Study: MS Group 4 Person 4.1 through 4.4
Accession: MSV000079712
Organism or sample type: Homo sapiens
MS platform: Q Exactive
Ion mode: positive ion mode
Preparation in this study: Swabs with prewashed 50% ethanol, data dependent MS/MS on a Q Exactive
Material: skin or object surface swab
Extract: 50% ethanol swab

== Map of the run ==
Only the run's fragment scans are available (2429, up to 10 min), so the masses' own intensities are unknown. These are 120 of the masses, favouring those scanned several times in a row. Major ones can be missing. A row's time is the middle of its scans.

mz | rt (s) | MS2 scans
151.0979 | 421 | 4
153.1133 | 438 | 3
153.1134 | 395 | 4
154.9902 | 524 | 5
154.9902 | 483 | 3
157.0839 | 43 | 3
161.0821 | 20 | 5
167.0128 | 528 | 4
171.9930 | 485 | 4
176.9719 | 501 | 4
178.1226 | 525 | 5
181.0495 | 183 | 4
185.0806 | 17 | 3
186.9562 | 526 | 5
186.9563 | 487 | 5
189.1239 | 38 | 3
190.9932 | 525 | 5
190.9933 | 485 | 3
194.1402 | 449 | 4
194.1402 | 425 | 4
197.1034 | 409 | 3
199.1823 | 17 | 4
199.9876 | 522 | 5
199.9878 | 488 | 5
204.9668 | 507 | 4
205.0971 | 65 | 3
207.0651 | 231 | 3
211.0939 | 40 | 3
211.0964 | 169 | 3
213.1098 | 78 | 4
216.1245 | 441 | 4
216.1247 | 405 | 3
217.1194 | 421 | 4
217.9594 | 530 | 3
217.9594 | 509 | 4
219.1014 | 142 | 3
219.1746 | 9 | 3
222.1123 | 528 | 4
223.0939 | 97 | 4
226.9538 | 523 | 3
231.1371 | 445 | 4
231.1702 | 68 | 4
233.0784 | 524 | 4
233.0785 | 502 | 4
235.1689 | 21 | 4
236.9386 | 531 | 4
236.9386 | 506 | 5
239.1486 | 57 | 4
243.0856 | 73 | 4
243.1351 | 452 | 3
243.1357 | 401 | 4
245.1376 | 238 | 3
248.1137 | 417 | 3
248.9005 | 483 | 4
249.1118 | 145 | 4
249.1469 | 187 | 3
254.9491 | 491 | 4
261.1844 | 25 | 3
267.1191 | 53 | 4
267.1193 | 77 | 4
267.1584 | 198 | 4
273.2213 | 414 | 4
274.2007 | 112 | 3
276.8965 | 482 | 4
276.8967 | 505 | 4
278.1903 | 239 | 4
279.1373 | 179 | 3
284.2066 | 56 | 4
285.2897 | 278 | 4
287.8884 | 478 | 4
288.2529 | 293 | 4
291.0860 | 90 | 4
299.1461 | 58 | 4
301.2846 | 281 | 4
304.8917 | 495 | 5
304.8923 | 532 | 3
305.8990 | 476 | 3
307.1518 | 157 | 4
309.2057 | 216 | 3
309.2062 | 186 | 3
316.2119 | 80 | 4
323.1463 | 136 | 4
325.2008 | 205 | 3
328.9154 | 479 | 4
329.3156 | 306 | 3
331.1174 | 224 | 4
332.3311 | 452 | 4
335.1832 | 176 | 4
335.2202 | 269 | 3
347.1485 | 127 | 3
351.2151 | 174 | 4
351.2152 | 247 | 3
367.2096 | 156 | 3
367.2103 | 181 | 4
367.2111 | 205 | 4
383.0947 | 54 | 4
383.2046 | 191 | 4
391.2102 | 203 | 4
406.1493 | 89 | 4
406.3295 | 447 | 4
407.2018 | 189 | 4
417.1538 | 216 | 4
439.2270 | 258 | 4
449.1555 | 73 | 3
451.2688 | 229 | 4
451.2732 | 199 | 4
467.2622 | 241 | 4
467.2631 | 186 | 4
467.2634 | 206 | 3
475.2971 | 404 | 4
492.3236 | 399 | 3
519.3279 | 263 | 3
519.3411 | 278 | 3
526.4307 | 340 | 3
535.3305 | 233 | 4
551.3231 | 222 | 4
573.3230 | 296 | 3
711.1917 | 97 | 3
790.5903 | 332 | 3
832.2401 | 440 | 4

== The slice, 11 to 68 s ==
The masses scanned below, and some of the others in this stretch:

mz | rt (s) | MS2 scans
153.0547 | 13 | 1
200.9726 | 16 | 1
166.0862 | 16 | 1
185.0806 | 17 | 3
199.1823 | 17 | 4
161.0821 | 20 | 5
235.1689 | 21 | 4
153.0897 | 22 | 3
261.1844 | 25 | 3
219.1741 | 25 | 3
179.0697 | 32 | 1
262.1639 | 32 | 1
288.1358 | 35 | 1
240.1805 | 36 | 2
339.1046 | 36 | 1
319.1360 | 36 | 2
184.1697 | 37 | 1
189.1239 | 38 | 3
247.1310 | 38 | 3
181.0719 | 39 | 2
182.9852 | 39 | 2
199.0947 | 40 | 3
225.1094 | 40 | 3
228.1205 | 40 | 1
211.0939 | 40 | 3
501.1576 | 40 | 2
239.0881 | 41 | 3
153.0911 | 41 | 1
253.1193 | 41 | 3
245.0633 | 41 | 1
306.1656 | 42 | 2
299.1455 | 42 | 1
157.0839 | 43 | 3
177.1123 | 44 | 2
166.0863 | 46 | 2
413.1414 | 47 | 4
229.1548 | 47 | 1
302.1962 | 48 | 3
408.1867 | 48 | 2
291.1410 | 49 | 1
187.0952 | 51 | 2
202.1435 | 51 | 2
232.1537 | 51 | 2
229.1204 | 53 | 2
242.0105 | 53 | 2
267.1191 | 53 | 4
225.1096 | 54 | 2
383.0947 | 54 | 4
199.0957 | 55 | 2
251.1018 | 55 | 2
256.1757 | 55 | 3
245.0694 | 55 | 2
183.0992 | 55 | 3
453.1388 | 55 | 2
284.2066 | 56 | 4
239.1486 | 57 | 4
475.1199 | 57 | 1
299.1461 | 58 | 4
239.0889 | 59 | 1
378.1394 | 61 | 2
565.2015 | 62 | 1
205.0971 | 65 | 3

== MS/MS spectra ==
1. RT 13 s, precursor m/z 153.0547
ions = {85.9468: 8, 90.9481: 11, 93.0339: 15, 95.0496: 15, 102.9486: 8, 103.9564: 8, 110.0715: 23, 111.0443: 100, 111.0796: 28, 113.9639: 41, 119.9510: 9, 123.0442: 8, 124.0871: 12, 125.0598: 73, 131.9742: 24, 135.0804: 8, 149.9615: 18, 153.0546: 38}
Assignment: Tentatively Vanillin, COc1cc(C=O)ccc1O or a related isomer (C8H8O3, [M+H]+). Estimated probability 0.54.
Peak formulas, by exact mass:
153.0546: C8H9O3+ (precursor)
125.0598: C7H9O2+ (loss of CO)
123.0442: C7H7O2+ (loss of CH2O)
111.0443: C6H7O2+ (loss of C2H2O)
95.0496: C6H7O+ (loss of C2H2O2)
93.0339: C6H5O+ (loss of C2H4O2)
Candidates for C8H8O3 [M+H]+, with the chance of each:
Vanillin, COc1cc(C=O)ccc1O 7%
Ortho-Vanillin, COc1cccc(C=O)c1O 4%
other 89%

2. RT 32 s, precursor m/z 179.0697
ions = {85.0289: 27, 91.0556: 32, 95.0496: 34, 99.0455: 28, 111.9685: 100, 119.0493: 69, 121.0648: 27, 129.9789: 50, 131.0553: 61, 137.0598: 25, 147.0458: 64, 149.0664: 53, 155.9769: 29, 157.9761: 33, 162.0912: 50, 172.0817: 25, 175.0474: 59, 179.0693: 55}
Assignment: Neutral losses: C2H2O to 137.0598, C2H4O2 to 119.0493. Small ions: 121.0648 C8H9O+, 95.0496 C6H7O+, 85.0289 C4H5O2+.

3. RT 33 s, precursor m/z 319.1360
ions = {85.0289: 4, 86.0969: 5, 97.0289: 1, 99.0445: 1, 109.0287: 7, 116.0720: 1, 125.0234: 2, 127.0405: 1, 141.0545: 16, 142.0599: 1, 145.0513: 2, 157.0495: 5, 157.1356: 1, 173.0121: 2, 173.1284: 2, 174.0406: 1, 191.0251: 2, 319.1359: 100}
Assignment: Likely magnesium adduct ion: MgC14H24O5Na+. Estimated probability 0.55.

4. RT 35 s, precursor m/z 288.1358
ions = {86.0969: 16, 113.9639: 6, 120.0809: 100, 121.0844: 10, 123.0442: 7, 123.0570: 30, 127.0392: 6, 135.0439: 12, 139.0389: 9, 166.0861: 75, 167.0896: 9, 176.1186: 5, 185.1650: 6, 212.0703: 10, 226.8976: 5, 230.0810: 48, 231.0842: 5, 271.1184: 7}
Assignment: Small ions: 139.0389 C7H7O3+, 127.0392 C6H7O3+, 123.0442 C7H7O2+, 120.0809 C8H10N+, 86.0969 C5H12N+. Often a marker: 120.0809 (phenylalanine immonium), 86.0969 (leucine or isoleucine immonium); isomers are possible.

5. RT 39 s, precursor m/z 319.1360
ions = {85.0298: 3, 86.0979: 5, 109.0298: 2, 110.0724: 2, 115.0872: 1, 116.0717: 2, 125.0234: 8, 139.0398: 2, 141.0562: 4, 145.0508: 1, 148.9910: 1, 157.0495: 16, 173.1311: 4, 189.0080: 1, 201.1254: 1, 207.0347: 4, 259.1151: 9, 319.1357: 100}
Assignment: Neutral losses: C2H4O2 to 259.1151. Small ions: 125.0234 C6H5O3+, 115.0872 C5H11N2O+.

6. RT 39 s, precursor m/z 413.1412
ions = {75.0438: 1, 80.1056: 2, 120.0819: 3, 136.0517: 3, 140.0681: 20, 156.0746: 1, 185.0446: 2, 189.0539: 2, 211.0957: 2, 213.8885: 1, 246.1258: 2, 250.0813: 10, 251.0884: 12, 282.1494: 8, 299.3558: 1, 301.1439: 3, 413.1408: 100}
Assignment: Neutral losses: C6H10O5 to 251.0884. Small ions: 75.0438 C3H7O2+.

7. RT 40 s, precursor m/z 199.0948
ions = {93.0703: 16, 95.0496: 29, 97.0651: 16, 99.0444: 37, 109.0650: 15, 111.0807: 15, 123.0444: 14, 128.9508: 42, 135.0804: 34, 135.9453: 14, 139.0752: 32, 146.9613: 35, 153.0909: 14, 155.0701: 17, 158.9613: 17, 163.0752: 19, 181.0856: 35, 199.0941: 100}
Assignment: Composition C8H16NaO4+; not identified further. Another ion of the same compound would help confirm this.

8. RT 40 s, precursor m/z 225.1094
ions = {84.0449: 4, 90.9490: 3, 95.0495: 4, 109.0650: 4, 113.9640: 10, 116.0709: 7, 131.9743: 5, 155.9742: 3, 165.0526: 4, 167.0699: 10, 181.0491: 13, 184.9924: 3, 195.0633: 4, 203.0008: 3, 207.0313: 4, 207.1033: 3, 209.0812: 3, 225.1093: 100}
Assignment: Ion C10H18NaO4+, likely [M+Na]+ of C10H18O4; structure open.

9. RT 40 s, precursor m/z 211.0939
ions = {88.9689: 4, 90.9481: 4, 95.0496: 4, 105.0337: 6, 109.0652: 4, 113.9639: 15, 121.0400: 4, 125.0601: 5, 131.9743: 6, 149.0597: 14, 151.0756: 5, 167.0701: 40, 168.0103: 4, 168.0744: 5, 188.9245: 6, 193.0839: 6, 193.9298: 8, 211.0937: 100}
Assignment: Composition C9H16NaO4+; not identified further. Another ion of the same compound would help confirm this.

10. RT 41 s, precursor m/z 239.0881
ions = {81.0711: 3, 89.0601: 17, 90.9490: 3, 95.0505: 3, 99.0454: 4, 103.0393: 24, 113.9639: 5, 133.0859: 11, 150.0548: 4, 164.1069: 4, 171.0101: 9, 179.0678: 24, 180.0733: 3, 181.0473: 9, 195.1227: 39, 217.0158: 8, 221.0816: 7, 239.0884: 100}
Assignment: Best ion formula, uncertain: C10H16NaO5+. This spectrum alone may not be enough to confirm it. Estimated probability 0.62.
Peak formulas, by exact mass:
239.0884: C10H16NaO5+ (precursor)
181.0473: C7H10NaO4+ (loss of C3H6O)
179.0678: C8H12NaO3+ (loss of C2H4O2)
133.0859: C6H13O3+ (loss of C4H3NaO2)
103.0393: C4H7O3+ (loss of C6H9NaO2)
89.0601: C4H9O2+ (loss of C6H7NaO3)

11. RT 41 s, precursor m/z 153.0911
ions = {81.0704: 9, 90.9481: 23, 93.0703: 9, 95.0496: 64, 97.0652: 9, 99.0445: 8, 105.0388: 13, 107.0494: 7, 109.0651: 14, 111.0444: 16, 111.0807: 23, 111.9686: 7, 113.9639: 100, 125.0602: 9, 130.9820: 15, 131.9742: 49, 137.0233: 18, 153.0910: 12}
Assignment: Composition C9H13O2+; not identified further. Much of the strong signal is not assigned to this ion.

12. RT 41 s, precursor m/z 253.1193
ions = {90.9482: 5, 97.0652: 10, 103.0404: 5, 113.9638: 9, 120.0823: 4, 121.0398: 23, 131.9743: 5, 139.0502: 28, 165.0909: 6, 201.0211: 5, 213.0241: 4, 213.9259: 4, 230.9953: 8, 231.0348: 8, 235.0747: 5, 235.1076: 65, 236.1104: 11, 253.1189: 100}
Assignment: Best ion formula, uncertain: C12H17N2O4+. Estimated probability 0.56.
Peak formulas, by exact mass:
253.1189: C12H17N2O4+ (precursor)
235.1076: C12H15N2O3+ (loss of H2O)
165.0909: C10H13O2+ (loss of C2H4N2O2)
139.0502: C6H7N2O2+ (loss of C6H10O2)
121.0398: C6H5N2O+ (loss of C6H12O3)
97.0652: C6H9O+ (loss of C6H8N2O3)

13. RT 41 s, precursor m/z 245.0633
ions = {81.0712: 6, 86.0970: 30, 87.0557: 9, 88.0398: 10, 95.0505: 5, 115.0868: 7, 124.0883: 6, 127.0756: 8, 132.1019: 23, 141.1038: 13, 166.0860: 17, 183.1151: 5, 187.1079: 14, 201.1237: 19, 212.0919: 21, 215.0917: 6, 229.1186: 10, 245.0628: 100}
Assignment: Small ions: 88.0398 C3H6NO2+, 87.0557 C3H7N2O+.

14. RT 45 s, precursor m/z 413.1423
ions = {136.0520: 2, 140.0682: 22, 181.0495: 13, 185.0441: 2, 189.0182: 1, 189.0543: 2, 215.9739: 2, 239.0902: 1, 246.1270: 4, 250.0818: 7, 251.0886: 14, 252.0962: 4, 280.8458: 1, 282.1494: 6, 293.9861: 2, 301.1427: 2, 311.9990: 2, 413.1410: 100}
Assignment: Ion C17H26NaO10+, likely [M+Na]+ of C17H26O10; structure open. Estimated probability 0.94.
Peak formulas, by exact mass:
413.1410: C17H26NaO10+ (precursor)
251.0886: C11H16NaO5+ (loss of C6H10O5)
250.0818: C11H15NaO5+•
189.0543: C11H9O3+
185.0441: C8H9O5+
181.0495: C9H9O4+
Candidates for C17H26O10 [M+Na]+, with the chance of each:
COc1cc(CC(O)CO)cc(OC)c1OC1OC(CO)C(O)C(O)C1O 50%
other 50%

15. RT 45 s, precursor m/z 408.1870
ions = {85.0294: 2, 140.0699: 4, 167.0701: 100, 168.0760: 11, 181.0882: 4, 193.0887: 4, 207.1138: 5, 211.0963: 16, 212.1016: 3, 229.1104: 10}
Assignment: Comes out with scan 14, and together they fit one molecule, C17H26O10, as [M+Na]+ there and [M+NH4]+ here. Tentatively COc1cc(CC(O)CO)cc(OC)c1OC1OC(CO)C(O)C(O)C1O or a related isomer (C17H26O10, [M+NH4]+). Estimated probability 0.53.
Peak formulas, by exact mass:
229.1104: C14H15NO2+•
211.0963: C11H15O4+ (loss of C6H15NO6)
167.0701: C9H11O3+

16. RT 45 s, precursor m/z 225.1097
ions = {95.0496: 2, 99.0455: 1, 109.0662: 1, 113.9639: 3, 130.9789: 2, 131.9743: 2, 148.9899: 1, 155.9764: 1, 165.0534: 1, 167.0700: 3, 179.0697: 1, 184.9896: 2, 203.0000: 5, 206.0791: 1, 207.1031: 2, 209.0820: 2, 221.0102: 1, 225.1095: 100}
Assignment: Best ion formula, uncertain: C10H18NaO4+. A better scan would help confirm this.

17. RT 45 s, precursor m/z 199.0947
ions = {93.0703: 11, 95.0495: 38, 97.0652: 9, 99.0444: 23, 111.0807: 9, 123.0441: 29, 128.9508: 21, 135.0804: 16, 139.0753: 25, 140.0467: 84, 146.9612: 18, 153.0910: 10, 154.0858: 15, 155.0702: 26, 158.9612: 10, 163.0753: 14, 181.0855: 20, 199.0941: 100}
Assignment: Best ion formula, uncertain: C8H16NaO4+. Another ion of the same compound would help confirm this.

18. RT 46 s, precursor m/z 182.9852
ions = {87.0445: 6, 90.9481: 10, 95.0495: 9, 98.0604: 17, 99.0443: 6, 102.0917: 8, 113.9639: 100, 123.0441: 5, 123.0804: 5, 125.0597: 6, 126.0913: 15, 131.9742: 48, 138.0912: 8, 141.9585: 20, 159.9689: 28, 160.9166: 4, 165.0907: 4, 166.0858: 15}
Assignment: Likely iron adduct ion: FeC5H7N2O2+. A better scan would help confirm this. Estimated probability 0.76.

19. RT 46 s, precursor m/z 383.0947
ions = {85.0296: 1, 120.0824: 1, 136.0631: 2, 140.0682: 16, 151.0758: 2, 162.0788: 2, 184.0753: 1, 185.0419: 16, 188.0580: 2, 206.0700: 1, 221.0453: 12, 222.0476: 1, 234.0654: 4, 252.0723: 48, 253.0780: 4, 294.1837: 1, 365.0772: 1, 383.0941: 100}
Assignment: Best ion formula, uncertain: C15H20NaO10+.

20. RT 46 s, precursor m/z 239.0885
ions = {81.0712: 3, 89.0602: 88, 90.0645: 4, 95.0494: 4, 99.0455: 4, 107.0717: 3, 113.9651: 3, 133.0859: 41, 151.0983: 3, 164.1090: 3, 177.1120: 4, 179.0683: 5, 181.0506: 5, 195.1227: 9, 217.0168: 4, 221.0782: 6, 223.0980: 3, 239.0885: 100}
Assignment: Best ion formula, uncertain: C10H16NaO5+. Another ion of the same compound would help confirm this. Estimated probability 0.57.
Peak formulas, by exact mass:
239.0885: C10H16NaO5+ (precursor)
221.0782: C10H14NaO4+ (loss of H2O)
179.0683: C8H12NaO3+ (loss of C2H4O2)
133.0859: C6H13O3+ (loss of C4H3NaO2)
95.0494: C6H7O+ (loss of C4H9NaO4)
89.0602: C4H9O2+ (loss of C6H7NaO3)

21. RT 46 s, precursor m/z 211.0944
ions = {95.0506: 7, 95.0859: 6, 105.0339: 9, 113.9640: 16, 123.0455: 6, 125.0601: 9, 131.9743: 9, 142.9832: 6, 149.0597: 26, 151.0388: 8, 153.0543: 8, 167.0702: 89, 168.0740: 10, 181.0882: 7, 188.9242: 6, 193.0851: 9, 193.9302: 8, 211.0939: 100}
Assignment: Neutral losses: H2O to 193.0851. Small ions: 153.0543 C8H9O3+, 95.0859 C7H11+.

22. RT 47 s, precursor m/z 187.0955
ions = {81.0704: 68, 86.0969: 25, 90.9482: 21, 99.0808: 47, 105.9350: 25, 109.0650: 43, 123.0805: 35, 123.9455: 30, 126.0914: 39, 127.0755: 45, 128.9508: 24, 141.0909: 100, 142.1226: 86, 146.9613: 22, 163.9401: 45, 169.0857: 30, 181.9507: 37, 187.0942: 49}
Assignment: Neutral losses: H2O to 169.0857, CH2O2 to 141.0909, C2H4O2 to 127.0755, CH2O2 + H2O to 123.0805. Small ions: 141.0909 C8H13O2+, 127.0755 C7H11O2+, 126.0914 C7H12NO+, 123.0805 C8H11O+, 109.0650 C7H9O+, 99.0808 C6H11O+, 81.0704 C6H9+.

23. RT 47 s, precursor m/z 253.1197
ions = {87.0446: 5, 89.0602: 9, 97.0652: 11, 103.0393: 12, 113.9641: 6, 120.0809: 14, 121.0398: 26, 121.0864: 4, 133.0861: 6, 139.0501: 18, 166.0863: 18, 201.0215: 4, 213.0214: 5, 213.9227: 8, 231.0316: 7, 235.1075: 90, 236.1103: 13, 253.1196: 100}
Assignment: Small ions: 139.0501 C6H7N2O2+, 133.0861 C6H13O3+, 120.0809 C8H10N+, 103.0393 C4H7O3+, 97.0652 C6H9O+, 89.0602 C4H9O2+, 87.0446 C4H7O2+. Often a marker: 120.0809 (phenylalanine immonium); isomers are possible.

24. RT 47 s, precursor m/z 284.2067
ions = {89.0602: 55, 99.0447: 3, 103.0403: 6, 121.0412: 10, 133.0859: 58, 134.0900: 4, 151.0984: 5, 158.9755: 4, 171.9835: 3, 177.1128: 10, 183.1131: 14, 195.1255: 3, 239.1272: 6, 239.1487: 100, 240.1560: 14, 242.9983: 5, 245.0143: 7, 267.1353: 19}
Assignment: Ion C12H30NO6+, likely [M+NH4]+ of C12H26O6; structure open. Estimated probability 0.86. Likely class: Organooxygen compounds. A better scan would help confirm this.
Peak formulas, by exact mass:
239.1487: C10H23O6+ (loss of C2H7N)
133.0859: C6H13O3+
89.0602: C4H9O2+
Candidates for C12H26O6 [M+NH4]+, with the chance of each:
3,6,9,12,15-Pentaoxaheptadecan-1-ol, CCOCCOCCOCCOCCOCCO 49%
other 51%

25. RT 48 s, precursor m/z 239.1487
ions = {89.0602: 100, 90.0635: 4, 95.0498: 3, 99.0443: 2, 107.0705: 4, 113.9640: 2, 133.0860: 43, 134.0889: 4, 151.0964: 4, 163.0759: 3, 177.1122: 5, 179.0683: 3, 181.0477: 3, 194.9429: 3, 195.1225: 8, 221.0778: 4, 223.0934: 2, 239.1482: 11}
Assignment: [M+H]+ of C10H22O6; best candidate, uncertain: pentaethylene glycol, OCCOCCOCCOCCOCCO. Estimated probability 0.60. Likely class: Organooxygen compounds.
Peak formulas, by exact mass:
239.1482: C10H23O6+ (precursor)
195.1225: C8H19O5+ (loss of C2H4O)
177.1122: C8H17O4+ (loss of C2H6O2)
133.0860: C6H13O3+ (loss of C4H10O3)
89.0602: C4H9O2+ (loss of C6H14O4)
Candidates for C10H22O6 [M+H]+, with the chance of each:
pentaethylene glycol, OCCOCCOCCOCCOCCO 60%
other 40%

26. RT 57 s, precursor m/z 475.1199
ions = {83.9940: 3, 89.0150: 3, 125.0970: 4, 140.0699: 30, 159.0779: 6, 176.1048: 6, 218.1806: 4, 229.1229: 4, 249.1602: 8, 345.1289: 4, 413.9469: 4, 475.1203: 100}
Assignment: Composition C21H24NaO11+; not identified further. Another ion of the same compound would help confirm this.

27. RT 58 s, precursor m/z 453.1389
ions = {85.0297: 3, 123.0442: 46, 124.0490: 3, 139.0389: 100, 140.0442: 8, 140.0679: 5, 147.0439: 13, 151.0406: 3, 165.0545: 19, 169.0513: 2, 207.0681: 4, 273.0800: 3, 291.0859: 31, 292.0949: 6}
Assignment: Tentatively Catechin 7-O-glucopyranoside, OCC1OC(Oc2cc(O)c3c(c2)OC(c2ccc(O)c(O)c2)C(O)C3)C(O)C(O)C1O or a related isomer (C21H24O11, [M+H]+). Estimated probability 0.50. Likely class: Flavonoids.
Peak formulas, by exact mass:
291.0859: C15H15O6+ (loss of C6H10O5)
165.0545: C9H9O3+
147.0439: C9H7O2+
139.0389: C7H7O3+
123.0442: C7H7O2+

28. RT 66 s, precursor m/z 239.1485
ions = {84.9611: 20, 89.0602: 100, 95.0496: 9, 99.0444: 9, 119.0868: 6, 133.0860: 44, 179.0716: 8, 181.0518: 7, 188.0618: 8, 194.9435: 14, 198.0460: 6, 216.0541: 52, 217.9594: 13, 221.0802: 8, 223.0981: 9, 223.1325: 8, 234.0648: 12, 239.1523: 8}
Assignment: [M+H]+ of C10H22O6; best candidate, uncertain: pentaethylene glycol, OCCOCCOCCOCCOCCO. Estimated probability 0.53.
Peak formulas, by exact mass:
133.0860: C6H13O3+ (loss of C4H10O3)
99.0444: C5H7O2+
95.0496: C6H7O+
89.0602: C4H9O2+ (loss of C6H14O4)
Candidates for C10H22O6 [M+H]+, with the chance of each:
pentaethylene glycol, OCCOCCOCCOCCOCCO 53%
other 47%

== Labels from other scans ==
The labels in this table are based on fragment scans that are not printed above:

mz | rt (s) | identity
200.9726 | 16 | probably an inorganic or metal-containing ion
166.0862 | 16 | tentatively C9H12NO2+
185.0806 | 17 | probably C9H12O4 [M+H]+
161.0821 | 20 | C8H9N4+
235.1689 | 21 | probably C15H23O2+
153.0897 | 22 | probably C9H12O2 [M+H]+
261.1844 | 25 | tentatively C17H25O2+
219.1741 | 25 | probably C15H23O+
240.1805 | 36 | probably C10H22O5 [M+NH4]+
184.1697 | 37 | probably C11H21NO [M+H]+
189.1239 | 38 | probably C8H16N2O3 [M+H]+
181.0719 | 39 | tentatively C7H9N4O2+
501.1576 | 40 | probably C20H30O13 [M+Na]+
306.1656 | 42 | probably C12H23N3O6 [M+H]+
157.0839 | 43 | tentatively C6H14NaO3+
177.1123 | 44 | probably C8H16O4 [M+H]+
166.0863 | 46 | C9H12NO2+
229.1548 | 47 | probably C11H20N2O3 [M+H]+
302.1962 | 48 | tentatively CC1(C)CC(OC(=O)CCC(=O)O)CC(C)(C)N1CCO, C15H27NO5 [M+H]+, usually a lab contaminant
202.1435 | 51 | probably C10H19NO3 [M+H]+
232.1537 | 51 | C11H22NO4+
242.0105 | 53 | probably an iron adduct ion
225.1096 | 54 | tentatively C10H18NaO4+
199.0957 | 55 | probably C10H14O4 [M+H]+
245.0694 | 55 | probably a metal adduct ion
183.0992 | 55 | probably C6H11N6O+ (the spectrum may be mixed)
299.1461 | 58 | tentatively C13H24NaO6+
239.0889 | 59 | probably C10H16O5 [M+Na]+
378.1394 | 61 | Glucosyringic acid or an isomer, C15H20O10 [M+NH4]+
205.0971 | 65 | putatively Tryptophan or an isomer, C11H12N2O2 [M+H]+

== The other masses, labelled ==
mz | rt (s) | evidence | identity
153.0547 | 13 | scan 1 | tentatively Vanillin or an isomer, C8H8O3 [M+H]+
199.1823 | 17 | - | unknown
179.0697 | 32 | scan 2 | unknown
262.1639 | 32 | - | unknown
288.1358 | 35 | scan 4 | unknown
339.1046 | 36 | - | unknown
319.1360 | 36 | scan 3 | probably a magnesium adduct ion
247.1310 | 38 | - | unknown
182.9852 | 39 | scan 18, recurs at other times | probably an iron adduct ion (perhaps background, or a peak's tail)
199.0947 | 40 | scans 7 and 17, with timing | probably [M+Na]+ of the molecule that gives 177.1123 (C8H16O4)
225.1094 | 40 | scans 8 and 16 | probably C10H18O4 [M+Na]+
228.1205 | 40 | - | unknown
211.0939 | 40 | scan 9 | probably C9H16NaO4+
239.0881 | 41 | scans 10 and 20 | tentatively C10H16NaO5+
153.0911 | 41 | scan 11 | probably C9H13O2+ (the spectrum may be mixed)
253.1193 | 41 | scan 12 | tentatively C12H17N2O4+
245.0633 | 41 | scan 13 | unknown
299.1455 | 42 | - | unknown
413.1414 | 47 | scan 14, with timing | probably [M+Na]+ of the molecule that gives 408.1867 (tentatively COc1cc(CC(O)CO)cc(OC)c1OC1OC(CO)C(O)C(O)C1O or an isomer)
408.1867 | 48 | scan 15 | tentatively COc1cc(CC(O)CO)cc(OC)c1OC1OC(CO)C(O)C(O)C1O or an isomer, C17H26O10 [M+NH4]+
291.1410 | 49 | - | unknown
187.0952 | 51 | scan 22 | unknown
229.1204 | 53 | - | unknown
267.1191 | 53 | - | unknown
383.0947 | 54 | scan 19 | tentatively C15H20NaO10+
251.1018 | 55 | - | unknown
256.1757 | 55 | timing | probably [M+NH4]+ of the molecule that gives 239.1486 (tentatively pentaethylene glycol), usually a lab contaminant
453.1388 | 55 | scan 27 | tentatively Catechin 7-O-glucopyranoside or an isomer, C21H24O11 [M+H]+
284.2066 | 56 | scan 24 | probably C12H26O6 [M+NH4]+
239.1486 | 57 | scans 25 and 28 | tentatively pentaethylene glycol, C10H22O6 [M+H]+, usually a lab contaminant
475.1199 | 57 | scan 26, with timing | probably [M+Na]+ of the molecule that gives 453.1388 (tentatively Catechin 7-O-glucopyranoside or an isomer)
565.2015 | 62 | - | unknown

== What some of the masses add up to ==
- At 44 s, 2 masses probably come from one molecule, C8H16O4: 177.1123 [M+H]+ and 199.0947 [M+Na]+.
- At 48 s, 2 masses probably come from one molecule, tentatively COc1cc(CC(O)CO)cc(OC)c1OC1OC(CO)C(O)C(O)C1O or an isomer (C17H26O10): 408.1867 [M+NH4]+ and 413.1414 [M+Na]+.
- At 55 s, 2 masses probably come from one molecule, tentatively Catechin 7-O-glucopyranoside or an isomer (C21H24O11): 453.1388 [M+H]+ and 475.1199 [M+Na]+.
- At 57 s, 2 masses probably come from one molecule, tentatively pentaethylene glycol (C10H22O6), usually a lab contaminant: 239.1486 [M+H]+ and 256.1757 [M+NH4]+.